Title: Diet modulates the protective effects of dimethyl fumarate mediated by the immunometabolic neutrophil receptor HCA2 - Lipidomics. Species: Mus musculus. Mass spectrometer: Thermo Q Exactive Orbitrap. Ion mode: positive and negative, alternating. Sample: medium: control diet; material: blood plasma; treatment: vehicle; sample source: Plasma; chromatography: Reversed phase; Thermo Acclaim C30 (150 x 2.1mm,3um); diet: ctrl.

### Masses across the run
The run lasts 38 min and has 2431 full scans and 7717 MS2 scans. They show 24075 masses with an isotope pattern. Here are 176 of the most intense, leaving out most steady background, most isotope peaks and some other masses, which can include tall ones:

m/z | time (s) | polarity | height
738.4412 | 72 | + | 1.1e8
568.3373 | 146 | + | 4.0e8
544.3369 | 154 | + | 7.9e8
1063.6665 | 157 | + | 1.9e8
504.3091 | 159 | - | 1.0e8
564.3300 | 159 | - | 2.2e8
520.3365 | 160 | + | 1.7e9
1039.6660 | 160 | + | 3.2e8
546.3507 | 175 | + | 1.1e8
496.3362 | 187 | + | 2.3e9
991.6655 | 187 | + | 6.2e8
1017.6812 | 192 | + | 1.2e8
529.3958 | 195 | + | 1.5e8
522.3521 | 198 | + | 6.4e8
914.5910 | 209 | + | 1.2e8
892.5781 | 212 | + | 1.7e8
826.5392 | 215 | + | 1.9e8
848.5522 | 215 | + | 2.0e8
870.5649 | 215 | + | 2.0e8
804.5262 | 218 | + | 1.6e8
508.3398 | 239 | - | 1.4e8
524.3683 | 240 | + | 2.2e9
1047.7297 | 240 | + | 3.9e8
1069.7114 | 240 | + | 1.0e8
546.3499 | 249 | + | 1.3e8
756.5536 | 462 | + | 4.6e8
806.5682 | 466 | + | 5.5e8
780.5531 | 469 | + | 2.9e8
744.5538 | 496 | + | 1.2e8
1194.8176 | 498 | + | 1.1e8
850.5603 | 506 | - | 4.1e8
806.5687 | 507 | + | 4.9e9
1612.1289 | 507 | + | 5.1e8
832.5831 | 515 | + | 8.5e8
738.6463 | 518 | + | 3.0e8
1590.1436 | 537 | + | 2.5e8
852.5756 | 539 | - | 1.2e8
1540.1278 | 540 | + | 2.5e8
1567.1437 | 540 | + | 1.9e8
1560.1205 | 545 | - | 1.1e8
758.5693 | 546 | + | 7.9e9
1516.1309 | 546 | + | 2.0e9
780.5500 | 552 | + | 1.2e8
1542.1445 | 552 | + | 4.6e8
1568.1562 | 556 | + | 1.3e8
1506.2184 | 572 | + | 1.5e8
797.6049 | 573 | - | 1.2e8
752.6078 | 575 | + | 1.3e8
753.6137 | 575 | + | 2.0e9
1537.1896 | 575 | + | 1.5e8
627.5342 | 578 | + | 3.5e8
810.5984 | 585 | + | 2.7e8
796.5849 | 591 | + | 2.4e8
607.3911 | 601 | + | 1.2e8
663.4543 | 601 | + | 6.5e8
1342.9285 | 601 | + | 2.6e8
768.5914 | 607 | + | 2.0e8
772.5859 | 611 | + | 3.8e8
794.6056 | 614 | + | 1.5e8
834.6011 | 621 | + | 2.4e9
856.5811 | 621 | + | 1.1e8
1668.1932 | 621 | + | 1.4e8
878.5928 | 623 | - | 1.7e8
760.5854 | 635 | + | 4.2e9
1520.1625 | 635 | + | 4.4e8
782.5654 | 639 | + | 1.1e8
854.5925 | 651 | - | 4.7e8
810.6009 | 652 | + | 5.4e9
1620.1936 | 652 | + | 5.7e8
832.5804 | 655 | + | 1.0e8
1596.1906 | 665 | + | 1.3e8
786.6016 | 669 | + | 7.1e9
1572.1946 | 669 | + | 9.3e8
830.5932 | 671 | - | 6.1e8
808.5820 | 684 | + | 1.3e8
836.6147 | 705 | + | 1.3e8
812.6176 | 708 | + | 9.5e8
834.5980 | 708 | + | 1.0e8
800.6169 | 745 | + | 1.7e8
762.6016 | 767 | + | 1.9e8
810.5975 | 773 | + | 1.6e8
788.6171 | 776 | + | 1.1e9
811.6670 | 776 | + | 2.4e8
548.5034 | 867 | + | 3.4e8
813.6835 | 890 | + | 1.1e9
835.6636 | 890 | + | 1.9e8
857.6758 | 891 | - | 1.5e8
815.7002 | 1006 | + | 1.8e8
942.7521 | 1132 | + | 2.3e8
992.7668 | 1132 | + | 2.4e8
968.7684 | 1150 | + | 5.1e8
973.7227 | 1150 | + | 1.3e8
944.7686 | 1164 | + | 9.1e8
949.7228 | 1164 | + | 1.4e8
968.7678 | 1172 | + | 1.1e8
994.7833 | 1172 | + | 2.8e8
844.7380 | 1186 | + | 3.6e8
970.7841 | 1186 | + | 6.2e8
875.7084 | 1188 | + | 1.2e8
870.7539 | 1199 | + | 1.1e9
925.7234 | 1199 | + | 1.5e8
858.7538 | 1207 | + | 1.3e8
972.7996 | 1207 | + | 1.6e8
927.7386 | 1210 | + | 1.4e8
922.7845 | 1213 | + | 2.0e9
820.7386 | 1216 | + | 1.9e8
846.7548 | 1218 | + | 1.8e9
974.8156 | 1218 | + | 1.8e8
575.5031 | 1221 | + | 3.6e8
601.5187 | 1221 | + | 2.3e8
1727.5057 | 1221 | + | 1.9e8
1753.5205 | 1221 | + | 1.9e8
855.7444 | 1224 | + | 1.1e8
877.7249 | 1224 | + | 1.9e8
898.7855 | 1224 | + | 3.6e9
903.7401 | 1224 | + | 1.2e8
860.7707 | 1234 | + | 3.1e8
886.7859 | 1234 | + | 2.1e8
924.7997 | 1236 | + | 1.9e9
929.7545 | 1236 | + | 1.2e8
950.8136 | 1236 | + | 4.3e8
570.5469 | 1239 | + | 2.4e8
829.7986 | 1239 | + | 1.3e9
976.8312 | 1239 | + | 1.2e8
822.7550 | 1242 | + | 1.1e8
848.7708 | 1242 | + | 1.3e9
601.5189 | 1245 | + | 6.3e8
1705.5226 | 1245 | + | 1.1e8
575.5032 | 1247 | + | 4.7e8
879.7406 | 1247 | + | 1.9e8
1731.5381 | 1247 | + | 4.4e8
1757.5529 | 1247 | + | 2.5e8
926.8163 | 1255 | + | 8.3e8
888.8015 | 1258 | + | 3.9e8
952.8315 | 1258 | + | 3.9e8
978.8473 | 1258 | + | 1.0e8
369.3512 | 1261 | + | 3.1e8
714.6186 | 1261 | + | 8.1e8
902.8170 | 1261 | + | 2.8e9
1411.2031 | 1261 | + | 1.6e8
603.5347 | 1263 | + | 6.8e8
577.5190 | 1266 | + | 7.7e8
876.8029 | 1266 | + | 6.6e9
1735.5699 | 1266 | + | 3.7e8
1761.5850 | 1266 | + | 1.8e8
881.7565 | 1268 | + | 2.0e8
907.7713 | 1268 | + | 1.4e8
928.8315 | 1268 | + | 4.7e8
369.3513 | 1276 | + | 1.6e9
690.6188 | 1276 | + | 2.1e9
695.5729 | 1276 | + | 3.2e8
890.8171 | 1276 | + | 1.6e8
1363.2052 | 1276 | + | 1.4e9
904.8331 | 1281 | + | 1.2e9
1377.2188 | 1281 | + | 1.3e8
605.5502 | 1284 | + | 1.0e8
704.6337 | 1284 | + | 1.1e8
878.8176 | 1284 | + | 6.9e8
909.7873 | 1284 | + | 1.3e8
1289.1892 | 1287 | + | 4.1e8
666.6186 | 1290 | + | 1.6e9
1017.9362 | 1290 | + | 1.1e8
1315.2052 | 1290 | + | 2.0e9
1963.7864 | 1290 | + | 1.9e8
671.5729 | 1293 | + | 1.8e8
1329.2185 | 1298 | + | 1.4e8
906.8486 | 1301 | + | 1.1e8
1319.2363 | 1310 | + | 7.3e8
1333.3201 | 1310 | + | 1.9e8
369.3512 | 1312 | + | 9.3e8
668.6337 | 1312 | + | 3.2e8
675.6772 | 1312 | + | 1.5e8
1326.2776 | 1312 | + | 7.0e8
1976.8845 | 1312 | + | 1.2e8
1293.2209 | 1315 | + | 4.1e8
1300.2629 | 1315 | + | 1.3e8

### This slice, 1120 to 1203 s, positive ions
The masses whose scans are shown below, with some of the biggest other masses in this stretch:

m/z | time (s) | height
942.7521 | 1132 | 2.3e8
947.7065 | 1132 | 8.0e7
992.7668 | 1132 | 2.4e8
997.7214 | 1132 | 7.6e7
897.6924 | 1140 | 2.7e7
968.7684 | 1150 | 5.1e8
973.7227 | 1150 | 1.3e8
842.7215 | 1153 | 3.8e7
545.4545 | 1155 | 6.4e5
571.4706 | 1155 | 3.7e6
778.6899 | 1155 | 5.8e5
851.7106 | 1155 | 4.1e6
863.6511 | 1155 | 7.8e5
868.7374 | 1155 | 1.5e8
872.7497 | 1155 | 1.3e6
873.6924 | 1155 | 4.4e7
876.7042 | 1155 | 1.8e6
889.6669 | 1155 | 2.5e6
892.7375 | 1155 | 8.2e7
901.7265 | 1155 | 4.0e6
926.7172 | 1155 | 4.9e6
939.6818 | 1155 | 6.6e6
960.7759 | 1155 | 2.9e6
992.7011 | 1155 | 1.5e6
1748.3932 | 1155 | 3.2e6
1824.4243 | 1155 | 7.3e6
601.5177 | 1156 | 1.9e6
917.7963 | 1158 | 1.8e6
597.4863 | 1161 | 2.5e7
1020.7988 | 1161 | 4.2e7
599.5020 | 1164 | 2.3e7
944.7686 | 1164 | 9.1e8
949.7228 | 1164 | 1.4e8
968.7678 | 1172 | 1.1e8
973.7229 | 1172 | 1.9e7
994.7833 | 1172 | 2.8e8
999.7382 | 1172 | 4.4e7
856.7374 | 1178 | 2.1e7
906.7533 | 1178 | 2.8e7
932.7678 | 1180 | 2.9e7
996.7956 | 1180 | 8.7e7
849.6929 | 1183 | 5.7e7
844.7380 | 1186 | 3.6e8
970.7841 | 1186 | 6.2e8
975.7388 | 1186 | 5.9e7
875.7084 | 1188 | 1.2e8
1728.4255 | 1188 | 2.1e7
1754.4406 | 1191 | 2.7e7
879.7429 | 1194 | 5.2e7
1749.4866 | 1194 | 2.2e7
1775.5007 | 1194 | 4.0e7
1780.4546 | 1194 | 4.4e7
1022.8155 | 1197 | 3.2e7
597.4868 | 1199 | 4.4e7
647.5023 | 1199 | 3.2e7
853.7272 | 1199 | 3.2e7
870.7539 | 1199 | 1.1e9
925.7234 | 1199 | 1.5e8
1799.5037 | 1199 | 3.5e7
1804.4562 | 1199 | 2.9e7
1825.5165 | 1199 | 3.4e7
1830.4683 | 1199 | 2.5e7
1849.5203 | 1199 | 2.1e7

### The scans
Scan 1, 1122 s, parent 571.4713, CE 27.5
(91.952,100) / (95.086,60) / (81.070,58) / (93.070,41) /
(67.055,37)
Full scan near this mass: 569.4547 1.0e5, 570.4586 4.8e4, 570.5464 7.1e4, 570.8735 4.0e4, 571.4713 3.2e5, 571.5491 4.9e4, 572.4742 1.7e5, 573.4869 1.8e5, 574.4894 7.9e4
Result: Composition C35H64NaO4+; not identified further. Another ion of the same compound would help confirm this.
Fragment ions: 95.086 = C7H11+; 93.070 = C7H9+; 81.070 = C6H9+; 67.055 = C5H7+

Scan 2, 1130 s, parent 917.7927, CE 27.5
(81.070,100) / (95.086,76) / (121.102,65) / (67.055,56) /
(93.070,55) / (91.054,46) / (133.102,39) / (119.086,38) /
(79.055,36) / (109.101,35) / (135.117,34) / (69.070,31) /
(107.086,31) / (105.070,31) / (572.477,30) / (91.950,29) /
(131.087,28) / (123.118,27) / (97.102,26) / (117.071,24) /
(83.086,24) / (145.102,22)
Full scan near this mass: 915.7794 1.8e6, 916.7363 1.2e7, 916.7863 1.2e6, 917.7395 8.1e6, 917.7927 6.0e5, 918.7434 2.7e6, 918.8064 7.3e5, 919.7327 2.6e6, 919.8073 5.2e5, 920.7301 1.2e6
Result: Ion formula probably C57H106NO7+. The spectrum may be mixed.

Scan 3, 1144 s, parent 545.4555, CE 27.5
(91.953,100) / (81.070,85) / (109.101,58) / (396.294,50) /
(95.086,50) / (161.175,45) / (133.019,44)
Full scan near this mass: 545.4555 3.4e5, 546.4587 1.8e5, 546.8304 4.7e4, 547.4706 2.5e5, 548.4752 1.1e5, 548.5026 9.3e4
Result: Ion formula probably C33H62NaO4+. Another ion of the same compound would help confirm this. Some main peaks are unassigned, so the spectrum may be mixed.

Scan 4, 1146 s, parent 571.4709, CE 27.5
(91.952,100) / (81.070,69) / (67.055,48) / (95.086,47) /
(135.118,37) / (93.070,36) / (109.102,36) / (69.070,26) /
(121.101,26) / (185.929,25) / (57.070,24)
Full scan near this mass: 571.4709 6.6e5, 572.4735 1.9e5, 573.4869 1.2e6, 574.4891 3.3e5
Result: Composition C37H63O4+; not identified further.
Fragment ions: 135.118 = C10H15+; 121.101 = C9H13+; 109.102 = C8H13+; 95.086 = C7H11+; 93.070 = C7H9+; 81.070 = C6H9+; 69.070 = C5H9+; 67.055 = C5H7+; 57.070 = C4H9+

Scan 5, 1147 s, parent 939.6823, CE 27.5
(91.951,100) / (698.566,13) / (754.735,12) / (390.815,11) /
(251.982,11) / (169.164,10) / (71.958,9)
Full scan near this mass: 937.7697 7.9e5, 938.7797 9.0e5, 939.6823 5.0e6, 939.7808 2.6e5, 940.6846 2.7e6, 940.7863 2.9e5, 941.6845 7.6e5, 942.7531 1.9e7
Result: Ion formula probably C59H96KO6+. Another ion of the same compound would help confirm this. Some main peaks are unassigned, so the spectrum may be mixed.

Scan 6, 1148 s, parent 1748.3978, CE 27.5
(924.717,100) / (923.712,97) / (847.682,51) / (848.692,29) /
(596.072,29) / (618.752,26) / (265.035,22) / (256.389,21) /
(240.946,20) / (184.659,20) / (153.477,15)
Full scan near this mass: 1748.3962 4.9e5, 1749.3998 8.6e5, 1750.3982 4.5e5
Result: Ion formula probably C112H188NaO12+. Another ion of the same compound would help confirm this. Some main peaks are unassigned, so the spectrum may be mixed.

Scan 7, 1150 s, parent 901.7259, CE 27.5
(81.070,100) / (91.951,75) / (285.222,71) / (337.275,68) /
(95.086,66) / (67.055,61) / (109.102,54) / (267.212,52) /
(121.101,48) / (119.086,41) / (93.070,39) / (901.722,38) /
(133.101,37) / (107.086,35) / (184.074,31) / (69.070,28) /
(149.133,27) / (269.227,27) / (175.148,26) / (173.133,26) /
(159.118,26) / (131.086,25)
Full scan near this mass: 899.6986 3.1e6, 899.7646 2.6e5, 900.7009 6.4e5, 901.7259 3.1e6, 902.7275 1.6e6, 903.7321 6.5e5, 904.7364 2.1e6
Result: Comes out with scan 5, and the two masses fit one molecule, C59H96O6, as [M+K]+ there and [M+H]+ here. From this scan alone: Fragments with one fitting formula: 159.118 C12H15+, 149.133 C11H17+, 133.101 C10H13+, 131.086 C10H11+, 121.101 C9H13+, 119.086 C9H11+, 109.102 C8H13+, 107.086 C8H11+, 95.086 C7H11+, 93.070 C7H9+, 81.070 C6H9+, 69.070 C5H9+, 67.055 C5H7+.

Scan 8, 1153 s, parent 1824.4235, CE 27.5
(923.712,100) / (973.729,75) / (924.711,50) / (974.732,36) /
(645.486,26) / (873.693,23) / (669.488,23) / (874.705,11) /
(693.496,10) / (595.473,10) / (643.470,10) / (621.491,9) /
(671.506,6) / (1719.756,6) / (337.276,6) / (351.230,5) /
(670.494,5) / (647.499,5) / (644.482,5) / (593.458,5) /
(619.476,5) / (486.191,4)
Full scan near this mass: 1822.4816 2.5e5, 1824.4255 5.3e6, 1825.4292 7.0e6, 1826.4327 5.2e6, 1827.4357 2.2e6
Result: Comes out with scan 5, and together they fit one molecule, C59H96O6, as [M+K]+ there and [2M+Na]+ here. The ion is then C118H192NaO12+.

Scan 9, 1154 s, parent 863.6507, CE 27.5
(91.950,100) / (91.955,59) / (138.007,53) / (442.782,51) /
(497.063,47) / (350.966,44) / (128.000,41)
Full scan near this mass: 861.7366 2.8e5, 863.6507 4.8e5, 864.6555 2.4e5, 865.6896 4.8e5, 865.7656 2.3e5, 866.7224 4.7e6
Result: Ion formula probably C53H92KO6+. Another ion of the same compound would help confirm this. Some main peaks are unassigned, so the spectrum may be mixed.

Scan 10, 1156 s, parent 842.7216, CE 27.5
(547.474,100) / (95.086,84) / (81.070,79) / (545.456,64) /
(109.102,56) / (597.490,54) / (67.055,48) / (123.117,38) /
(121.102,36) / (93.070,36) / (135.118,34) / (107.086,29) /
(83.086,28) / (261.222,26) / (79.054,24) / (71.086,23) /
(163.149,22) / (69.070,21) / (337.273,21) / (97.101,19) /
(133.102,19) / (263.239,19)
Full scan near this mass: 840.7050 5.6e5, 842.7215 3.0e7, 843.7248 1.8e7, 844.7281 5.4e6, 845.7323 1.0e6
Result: triacylglycerol; TG 50:5; C53H92O6; [M+NH4]+. Sum composition; the individual chains are not resolved.
Fragment ions: 597.490 = C39H65O4+; 547.474 = C35H63O4+; 545.456 = C35H61O4+; 337.273 = C21H37O3+; 263.239 = C18H31O+; 261.222 = C18H29O+; 163.149 = C12H19+; 135.118 = C10H15+; 133.102 = C10H13+; 123.117 = C9H15+; 121.102 = C9H13+; 109.102 = C8H13+; 107.086 = C8H11+; 97.101 = C7H13+; 95.086 = C7H11+; 93.070 = C7H9+; 83.086 = C6H11+; 81.070 = C6H9+; 79.054 = C6H7+; 71.086 = C5H11+; 69.070 = C5H9+; 67.055 = C5H7+

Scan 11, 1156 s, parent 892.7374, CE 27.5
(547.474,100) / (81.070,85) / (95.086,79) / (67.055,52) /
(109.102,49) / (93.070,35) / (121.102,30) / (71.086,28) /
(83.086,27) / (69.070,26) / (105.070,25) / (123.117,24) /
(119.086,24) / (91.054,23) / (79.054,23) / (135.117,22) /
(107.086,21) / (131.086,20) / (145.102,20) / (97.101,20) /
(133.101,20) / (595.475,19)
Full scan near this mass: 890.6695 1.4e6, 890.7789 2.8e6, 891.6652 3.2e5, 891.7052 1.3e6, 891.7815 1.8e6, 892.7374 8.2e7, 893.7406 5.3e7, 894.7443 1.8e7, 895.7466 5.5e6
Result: Level 3: TG 54:8 | C57H94O6 | [M+NH4]+.
Fragment ions: 595.475 = C39H63O4+; 547.474 = C35H63O4+; 145.102 = C11H13+; 135.117 = C10H15+; 133.101 = C10H13+; 131.086 = C10H11+; 123.117 = C9H15+; 121.102 = C9H13+; 119.086 = C9H11+; 109.102 = C8H13+; 107.086 = C8H11+; 105.070 = C8H9+; 97.101 = C7H13+; 95.086 = C7H11+; 93.070 = C7H9+; 91.054 = C7H7+; 83.086 = C6H11+; 81.070 = C6H9+; 79.054 = C6H7+; 71.086 = C5H11+; 69.070 = C5H9+; 67.055 = C5H7+

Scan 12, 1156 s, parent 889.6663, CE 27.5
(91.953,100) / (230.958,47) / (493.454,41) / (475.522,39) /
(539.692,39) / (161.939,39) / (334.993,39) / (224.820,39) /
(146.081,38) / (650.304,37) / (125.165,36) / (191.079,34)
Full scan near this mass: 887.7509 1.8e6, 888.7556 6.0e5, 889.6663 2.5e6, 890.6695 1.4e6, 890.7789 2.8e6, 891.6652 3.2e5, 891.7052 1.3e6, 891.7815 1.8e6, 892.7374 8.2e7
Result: Composition C55H94KO6+; not identified further. Another ion of the same compound would help confirm this. Some main peaks are unassigned, so the spectrum may be mixed.

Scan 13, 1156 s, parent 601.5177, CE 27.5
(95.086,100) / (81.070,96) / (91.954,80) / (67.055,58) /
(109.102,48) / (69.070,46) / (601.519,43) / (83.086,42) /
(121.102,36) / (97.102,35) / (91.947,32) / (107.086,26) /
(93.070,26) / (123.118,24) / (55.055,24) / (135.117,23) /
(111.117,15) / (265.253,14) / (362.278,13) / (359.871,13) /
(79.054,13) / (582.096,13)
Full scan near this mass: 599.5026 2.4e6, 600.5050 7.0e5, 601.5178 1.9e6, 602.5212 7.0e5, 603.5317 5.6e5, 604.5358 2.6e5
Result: Likely formula C39H70O5 ([M+H-H2O]+, ion C39H69O4+). Likely class: Glycerolipids.
Fragment ions: 601.519 = C39H69O4+ (precursor); 265.253 = C18H33O+; 135.117 = C10H15+; 123.118 = C9H15+; 121.102 = C9H13+; 111.117 = C8H15+; 109.102 = C8H13+; 107.086 = C8H11+; 97.102 = C7H13+; 95.086 = C7H11+; 93.070 = C7H9+; 83.086 = C6H11+; 81.070 = C6H9+; 79.054 = C6H7+; 69.070 = C5H9+; 67.055 = C5H7+; 55.055 = C4H7+

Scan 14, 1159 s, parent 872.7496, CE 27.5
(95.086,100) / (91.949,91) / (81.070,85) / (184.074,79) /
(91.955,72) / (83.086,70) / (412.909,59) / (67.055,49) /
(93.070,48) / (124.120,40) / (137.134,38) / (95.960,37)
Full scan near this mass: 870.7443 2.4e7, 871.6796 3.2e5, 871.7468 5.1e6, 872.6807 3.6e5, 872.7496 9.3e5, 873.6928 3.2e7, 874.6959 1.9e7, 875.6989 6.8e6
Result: [M+H]+ of PC O-43:1, C51H102NO7P (rule-based lipid annotation). Sum composition; the individual chains are not resolved.
Fragment ions: 184.074 = C5H15NO4P+; 137.134 = C10H17+; 95.086 = C7H11+; 93.070 = C7H9+; 83.086 = C6H11+; 81.070 = C6H9+; 67.055 = C5H7+

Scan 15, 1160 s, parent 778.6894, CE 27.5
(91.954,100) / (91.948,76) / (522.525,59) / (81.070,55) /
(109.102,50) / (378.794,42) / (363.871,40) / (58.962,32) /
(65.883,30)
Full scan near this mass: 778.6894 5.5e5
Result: Ion formula probably C48H92NO6+. Some main peaks are unassigned, so the spectrum may be mixed.

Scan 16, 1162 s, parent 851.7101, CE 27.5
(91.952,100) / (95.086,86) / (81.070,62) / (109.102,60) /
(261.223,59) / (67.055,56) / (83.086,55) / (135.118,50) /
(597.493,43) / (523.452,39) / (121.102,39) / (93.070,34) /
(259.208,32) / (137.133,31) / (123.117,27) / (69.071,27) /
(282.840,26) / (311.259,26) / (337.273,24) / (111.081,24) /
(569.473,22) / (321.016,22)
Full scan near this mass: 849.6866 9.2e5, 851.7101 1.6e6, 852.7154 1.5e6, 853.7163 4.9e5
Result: Elutes with scan 12, and together they fit one molecule, C55H94O6, as [M+K]+ there and [M+H]+ here. That would make the ion C55H95O6+.
Fragment ions: 597.493 = C39H65O4+; 523.452 = C36H59O2+; 337.273 = C21H37O3+; 311.259 = C19H35O3+; 261.223 = C18H29O+; 259.208 = C18H27O+; 137.133 = C10H17+; 135.118 = C10H15+; 123.117 = C9H15+; 121.102 = C9H13+; 111.081 = C7H11O+; 109.102 = C8H13+; 95.086 = C7H11+; 93.070 = C7H9+; 83.086 = C6H11+; 81.070 = C6H9+; 69.071 = C5H9+; 67.055 = C5H7+

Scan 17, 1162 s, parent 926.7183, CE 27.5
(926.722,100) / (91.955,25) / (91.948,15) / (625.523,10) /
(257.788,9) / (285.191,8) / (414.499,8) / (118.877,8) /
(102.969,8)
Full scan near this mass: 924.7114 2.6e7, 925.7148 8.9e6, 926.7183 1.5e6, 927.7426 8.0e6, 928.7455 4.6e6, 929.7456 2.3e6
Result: Ion formula probably C51H102NNaO9P+. Another ion of the same compound would help confirm this.

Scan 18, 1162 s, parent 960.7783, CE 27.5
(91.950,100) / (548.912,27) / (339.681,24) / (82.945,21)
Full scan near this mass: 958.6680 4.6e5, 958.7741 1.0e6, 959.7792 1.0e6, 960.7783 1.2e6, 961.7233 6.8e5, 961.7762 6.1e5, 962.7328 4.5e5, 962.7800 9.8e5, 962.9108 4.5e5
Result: Ion formula probably C56H107NNaO9+. Another ion of the same compound would help confirm this. Some main peaks are unassigned, so the spectrum may be mixed.

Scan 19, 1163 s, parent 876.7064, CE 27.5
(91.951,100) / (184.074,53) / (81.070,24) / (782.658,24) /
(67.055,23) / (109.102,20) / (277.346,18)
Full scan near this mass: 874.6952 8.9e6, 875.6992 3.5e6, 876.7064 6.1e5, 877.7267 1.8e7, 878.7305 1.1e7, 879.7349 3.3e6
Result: Fragments with one fitting formula: 109.102 C8H13+, 81.070 C6H9+, 67.055 C5H7+.

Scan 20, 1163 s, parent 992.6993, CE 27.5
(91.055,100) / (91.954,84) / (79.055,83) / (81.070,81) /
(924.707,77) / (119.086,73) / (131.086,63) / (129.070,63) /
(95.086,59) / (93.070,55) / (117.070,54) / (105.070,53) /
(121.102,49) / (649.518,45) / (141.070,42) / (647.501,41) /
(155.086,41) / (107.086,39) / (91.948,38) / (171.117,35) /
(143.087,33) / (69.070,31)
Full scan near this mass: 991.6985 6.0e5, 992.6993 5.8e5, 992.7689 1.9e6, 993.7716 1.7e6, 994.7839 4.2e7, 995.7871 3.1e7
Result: Fragments with one fitting formula: 155.086 C12H11+, 143.087 C11H11+, 141.070 C11H9+, 131.086 C10H11+, 129.070 C10H9+, 121.102 C9H13+, 119.086 C9H11+, 117.070 C9H9+, 107.086 C8H11+, 105.070 C8H9+, 95.086 C7H11+, 93.070 C7H9+, 91.055 C7H7+, 81.070 C6H9+, 79.055 C6H7+, 69.070 C5H9+. The spectrum may be mixed.

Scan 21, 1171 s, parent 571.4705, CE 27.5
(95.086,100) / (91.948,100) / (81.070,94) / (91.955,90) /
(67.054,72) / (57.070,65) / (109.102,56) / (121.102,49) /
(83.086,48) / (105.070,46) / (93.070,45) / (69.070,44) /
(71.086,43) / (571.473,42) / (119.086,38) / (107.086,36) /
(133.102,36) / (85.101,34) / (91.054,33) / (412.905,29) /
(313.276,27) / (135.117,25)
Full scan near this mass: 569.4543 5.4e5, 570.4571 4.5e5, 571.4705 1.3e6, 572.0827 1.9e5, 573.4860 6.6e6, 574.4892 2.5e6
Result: Composition C37H63O4+; not identified further. Likely class: Glycerolipids.
Fragment ions: 571.473 = C37H63O4+ (precursor); 313.276 = C19H37O3+; 135.117 = C10H15+; 133.102 = C10H13+; 121.102 = C9H13+; 119.086 = C9H11+; 109.102 = C8H13+; 107.086 = C8H11+; 105.070 = C8H9+; 95.086 = C7H11+; 93.070 = C7H9+; 91.054 = C7H7+; 85.101 = C6H13+; 83.086 = C6H11+; 81.070 = C6H9+; 71.086 = C5H11+; 69.070 = C5H9+; 67.054 = C5H7+; 57.070 = C4H9+

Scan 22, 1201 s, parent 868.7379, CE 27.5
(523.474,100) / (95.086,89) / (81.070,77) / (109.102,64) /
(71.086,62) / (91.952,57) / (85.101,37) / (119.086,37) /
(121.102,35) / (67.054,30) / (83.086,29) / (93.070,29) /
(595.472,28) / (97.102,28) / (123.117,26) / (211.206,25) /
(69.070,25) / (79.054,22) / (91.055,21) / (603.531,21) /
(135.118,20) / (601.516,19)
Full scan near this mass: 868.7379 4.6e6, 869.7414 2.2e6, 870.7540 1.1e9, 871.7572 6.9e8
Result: This mass peaks at the same time as that of scan 12, and the two masses fit one molecule, C55H94O6, as [M+K]+ there and [M+NH4]+ here. The ion is then C55H98NO6+.
Fragment ions: 595.472 = C39H63O4+; 523.474 = C33H63O4+; 211.206 = C14H27O+; 135.118 = C10H15+; 123.117 = C9H15+; 121.102 = C9H13+; 119.086 = C9H11+; 109.102 = C8H13+; 97.102 = C7H13+; 95.086 = C7H11+; 93.070 = C7H9+; 91.055 = C7H7+; 85.101 = C6H13+; 83.086 = C6H11+; 81.070 = C6H9+; 79.054 = C6H7+; 71.086 = C5H11+; 69.070 = C5H9+; 67.054 = C5H7+

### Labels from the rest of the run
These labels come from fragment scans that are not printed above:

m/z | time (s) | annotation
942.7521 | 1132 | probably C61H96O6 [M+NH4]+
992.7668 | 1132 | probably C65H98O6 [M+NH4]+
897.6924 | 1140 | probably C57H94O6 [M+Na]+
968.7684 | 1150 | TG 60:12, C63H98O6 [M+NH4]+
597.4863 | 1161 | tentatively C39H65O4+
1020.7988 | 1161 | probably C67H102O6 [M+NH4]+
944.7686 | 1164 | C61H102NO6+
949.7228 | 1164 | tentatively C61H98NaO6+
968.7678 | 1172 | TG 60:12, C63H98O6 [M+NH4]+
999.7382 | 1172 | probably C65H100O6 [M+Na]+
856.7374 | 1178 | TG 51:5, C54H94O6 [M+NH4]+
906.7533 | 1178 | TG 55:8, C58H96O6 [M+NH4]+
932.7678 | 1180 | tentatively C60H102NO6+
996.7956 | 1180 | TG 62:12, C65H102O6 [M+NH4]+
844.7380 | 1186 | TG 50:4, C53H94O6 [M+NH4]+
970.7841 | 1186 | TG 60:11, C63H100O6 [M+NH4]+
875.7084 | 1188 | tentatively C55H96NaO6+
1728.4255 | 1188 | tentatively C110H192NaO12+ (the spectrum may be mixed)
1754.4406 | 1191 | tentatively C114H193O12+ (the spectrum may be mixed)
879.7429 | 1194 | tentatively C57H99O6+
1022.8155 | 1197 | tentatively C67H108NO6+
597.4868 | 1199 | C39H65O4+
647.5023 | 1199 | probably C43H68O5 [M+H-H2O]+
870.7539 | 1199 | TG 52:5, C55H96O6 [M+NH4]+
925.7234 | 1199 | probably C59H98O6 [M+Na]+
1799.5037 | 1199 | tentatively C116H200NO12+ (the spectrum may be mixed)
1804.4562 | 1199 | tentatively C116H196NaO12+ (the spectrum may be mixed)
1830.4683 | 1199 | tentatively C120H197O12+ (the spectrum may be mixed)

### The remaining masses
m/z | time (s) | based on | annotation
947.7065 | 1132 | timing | probably [M+Na]+ of the molecule that gives 942.7521 (C61H96O6)
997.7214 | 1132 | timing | probably [M+Na]+ of the molecule that gives 992.7668 (C65H98O6)
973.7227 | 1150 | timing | probably [M+Na]+ of the molecule that gives 968.7684 (TG 60:12)
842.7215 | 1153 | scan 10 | TG 50:5, C53H92O6 [M+NH4]+
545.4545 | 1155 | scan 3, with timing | C33H62NaO4+, probably an in-source fragment of the molecule that gives 842.7215 (TG 50:5)
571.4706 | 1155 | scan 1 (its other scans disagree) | probably C35H64NaO4+
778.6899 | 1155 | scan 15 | tentatively C48H92NO6+ (the spectrum may be mixed)
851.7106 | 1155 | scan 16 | tentatively C55H95O6+, which with 873.6924 and 889.6669 fits [M+H]+ of C55H94O6
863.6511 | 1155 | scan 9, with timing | probably [M+K]+ of the molecule that gives 842.7215 (TG 50:5)
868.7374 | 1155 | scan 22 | probably C55H94O6 [M+NH4]+
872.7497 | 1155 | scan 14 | PC O-43:1, C51H102NO7P [M+H]+
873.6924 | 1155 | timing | probably [M+Na]+ of the molecule that gives 851.7106 (tentatively C55H94O6)
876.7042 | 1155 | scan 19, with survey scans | probably an isotope peak of 873.6924
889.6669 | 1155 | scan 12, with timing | probably [M+K]+ of the molecule that gives 851.7106 (tentatively C55H94O6)
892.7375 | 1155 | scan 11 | TG 54:8, C57H94O6 [M+NH4]+
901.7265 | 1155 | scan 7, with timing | probably [M+H]+ of the molecule that gives 939.6818 (tentatively C59H96O6)
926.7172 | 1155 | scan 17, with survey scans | probably an isotope peak of 923.7077, and not the ion that its scan alone suggests
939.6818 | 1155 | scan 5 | tentatively C59H96KO6+ (the spectrum may be mixed), which with 901.7265 and 1824.4243 fits [M+K]+ of C59H96O6
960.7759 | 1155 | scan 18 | tentatively C56H107NNaO9+ (the spectrum may be mixed)
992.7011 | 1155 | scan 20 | unknown
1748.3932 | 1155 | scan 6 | tentatively C112H188NaO12+ (the spectrum may be mixed)
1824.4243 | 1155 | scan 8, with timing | probably [2M+Na]+ of the molecule that gives 939.6818 (tentatively C59H96O6)
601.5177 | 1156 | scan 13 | probably C39H70O5 [M+H-H2O]+
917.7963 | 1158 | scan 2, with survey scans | probably an isotope peak of 916.7941
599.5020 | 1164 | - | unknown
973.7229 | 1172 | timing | probably [M+Na]+ of the molecule that gives 968.7678 (TG 60:12)
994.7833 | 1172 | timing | probably [M+NH4]+ of the molecule that gives 999.7382 (C65H100O6)
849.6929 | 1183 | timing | probably [M+Na]+ of the molecule that gives 844.7380 (TG 50:4)
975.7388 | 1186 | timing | probably [M+Na]+ of the molecule that gives 970.7841 (TG 60:11)
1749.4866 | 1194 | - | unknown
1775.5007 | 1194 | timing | probably [2M+NH4]+ of the molecule that gives 879.7429 (tentatively C57H98O6)
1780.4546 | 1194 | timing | probably [2M+Na]+ of the molecule that gives 879.7429 (tentatively C57H98O6)
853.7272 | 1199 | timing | probably [M+H]+ of the molecule that gives 870.7539 (TG 52:5)
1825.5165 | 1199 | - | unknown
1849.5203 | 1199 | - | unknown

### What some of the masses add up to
- At 1132 s, 2 masses probably come from one molecule, C65H98O6: 992.7668 [M+NH4]+ and 997.7214 [M+Na]+.
- At 1132 s, 2 masses probably come from one molecule, C61H96O6: 942.7521 [M+NH4]+ and 947.7065 [M+Na]+.
- At 1150 s, 2 masses probably come from one molecule, TG 60:12 (C63H98O6): 968.7684 [M+NH4]+ and 973.7227 [M+Na]+.
- At 1153 s, 3 masses probably come from one molecule, TG 50:5 (C53H92O6): 842.7215 [M+NH4]+, 863.6511 [M+K]+ and 545.4545 fragment.
- At 1155 s, 3 masses probably come from one molecule, C59H96O6: 939.6818 [M+K]+, 901.7265 [M+H]+ and 1824.4243 [2M+Na]+.
- At 1155 s, 3 masses probably come from one molecule, C55H94O6: 851.7106 [M+H]+, 873.6924 [M+Na]+ and 889.6669 [M+K]+.
- At 1172 s, 2 masses probably come from one molecule, TG 60:12 (C63H98O6): 968.7678 [M+NH4]+ and 973.7229 [M+Na]+.
- At 1172 s, 2 masses probably come from one molecule, C65H100O6: 999.7382 [M+Na]+ and 994.7833 [M+NH4]+.
- At 1186 s, 2 masses probably come from one molecule, TG 60:11 (C63H100O6): 970.7841 [M+NH4]+ and 975.7388 [M+Na]+.
- At 1186 s, 2 masses probably come from one molecule, TG 50:4 (C53H94O6): 844.7380 [M+NH4]+ and 849.6929 [M+Na]+.
- At 1194 s, 3 masses probably come from one molecule, C57H98O6: 879.7429 [M+H]+, 1780.4546 [2M+Na]+ and 1775.5007 [2M+NH4]+.
- At 1199 s, 2 masses probably come from one molecule, TG 52:5 (C55H96O6): 870.7539 [M+NH4]+ and 853.7272 [M+H]+.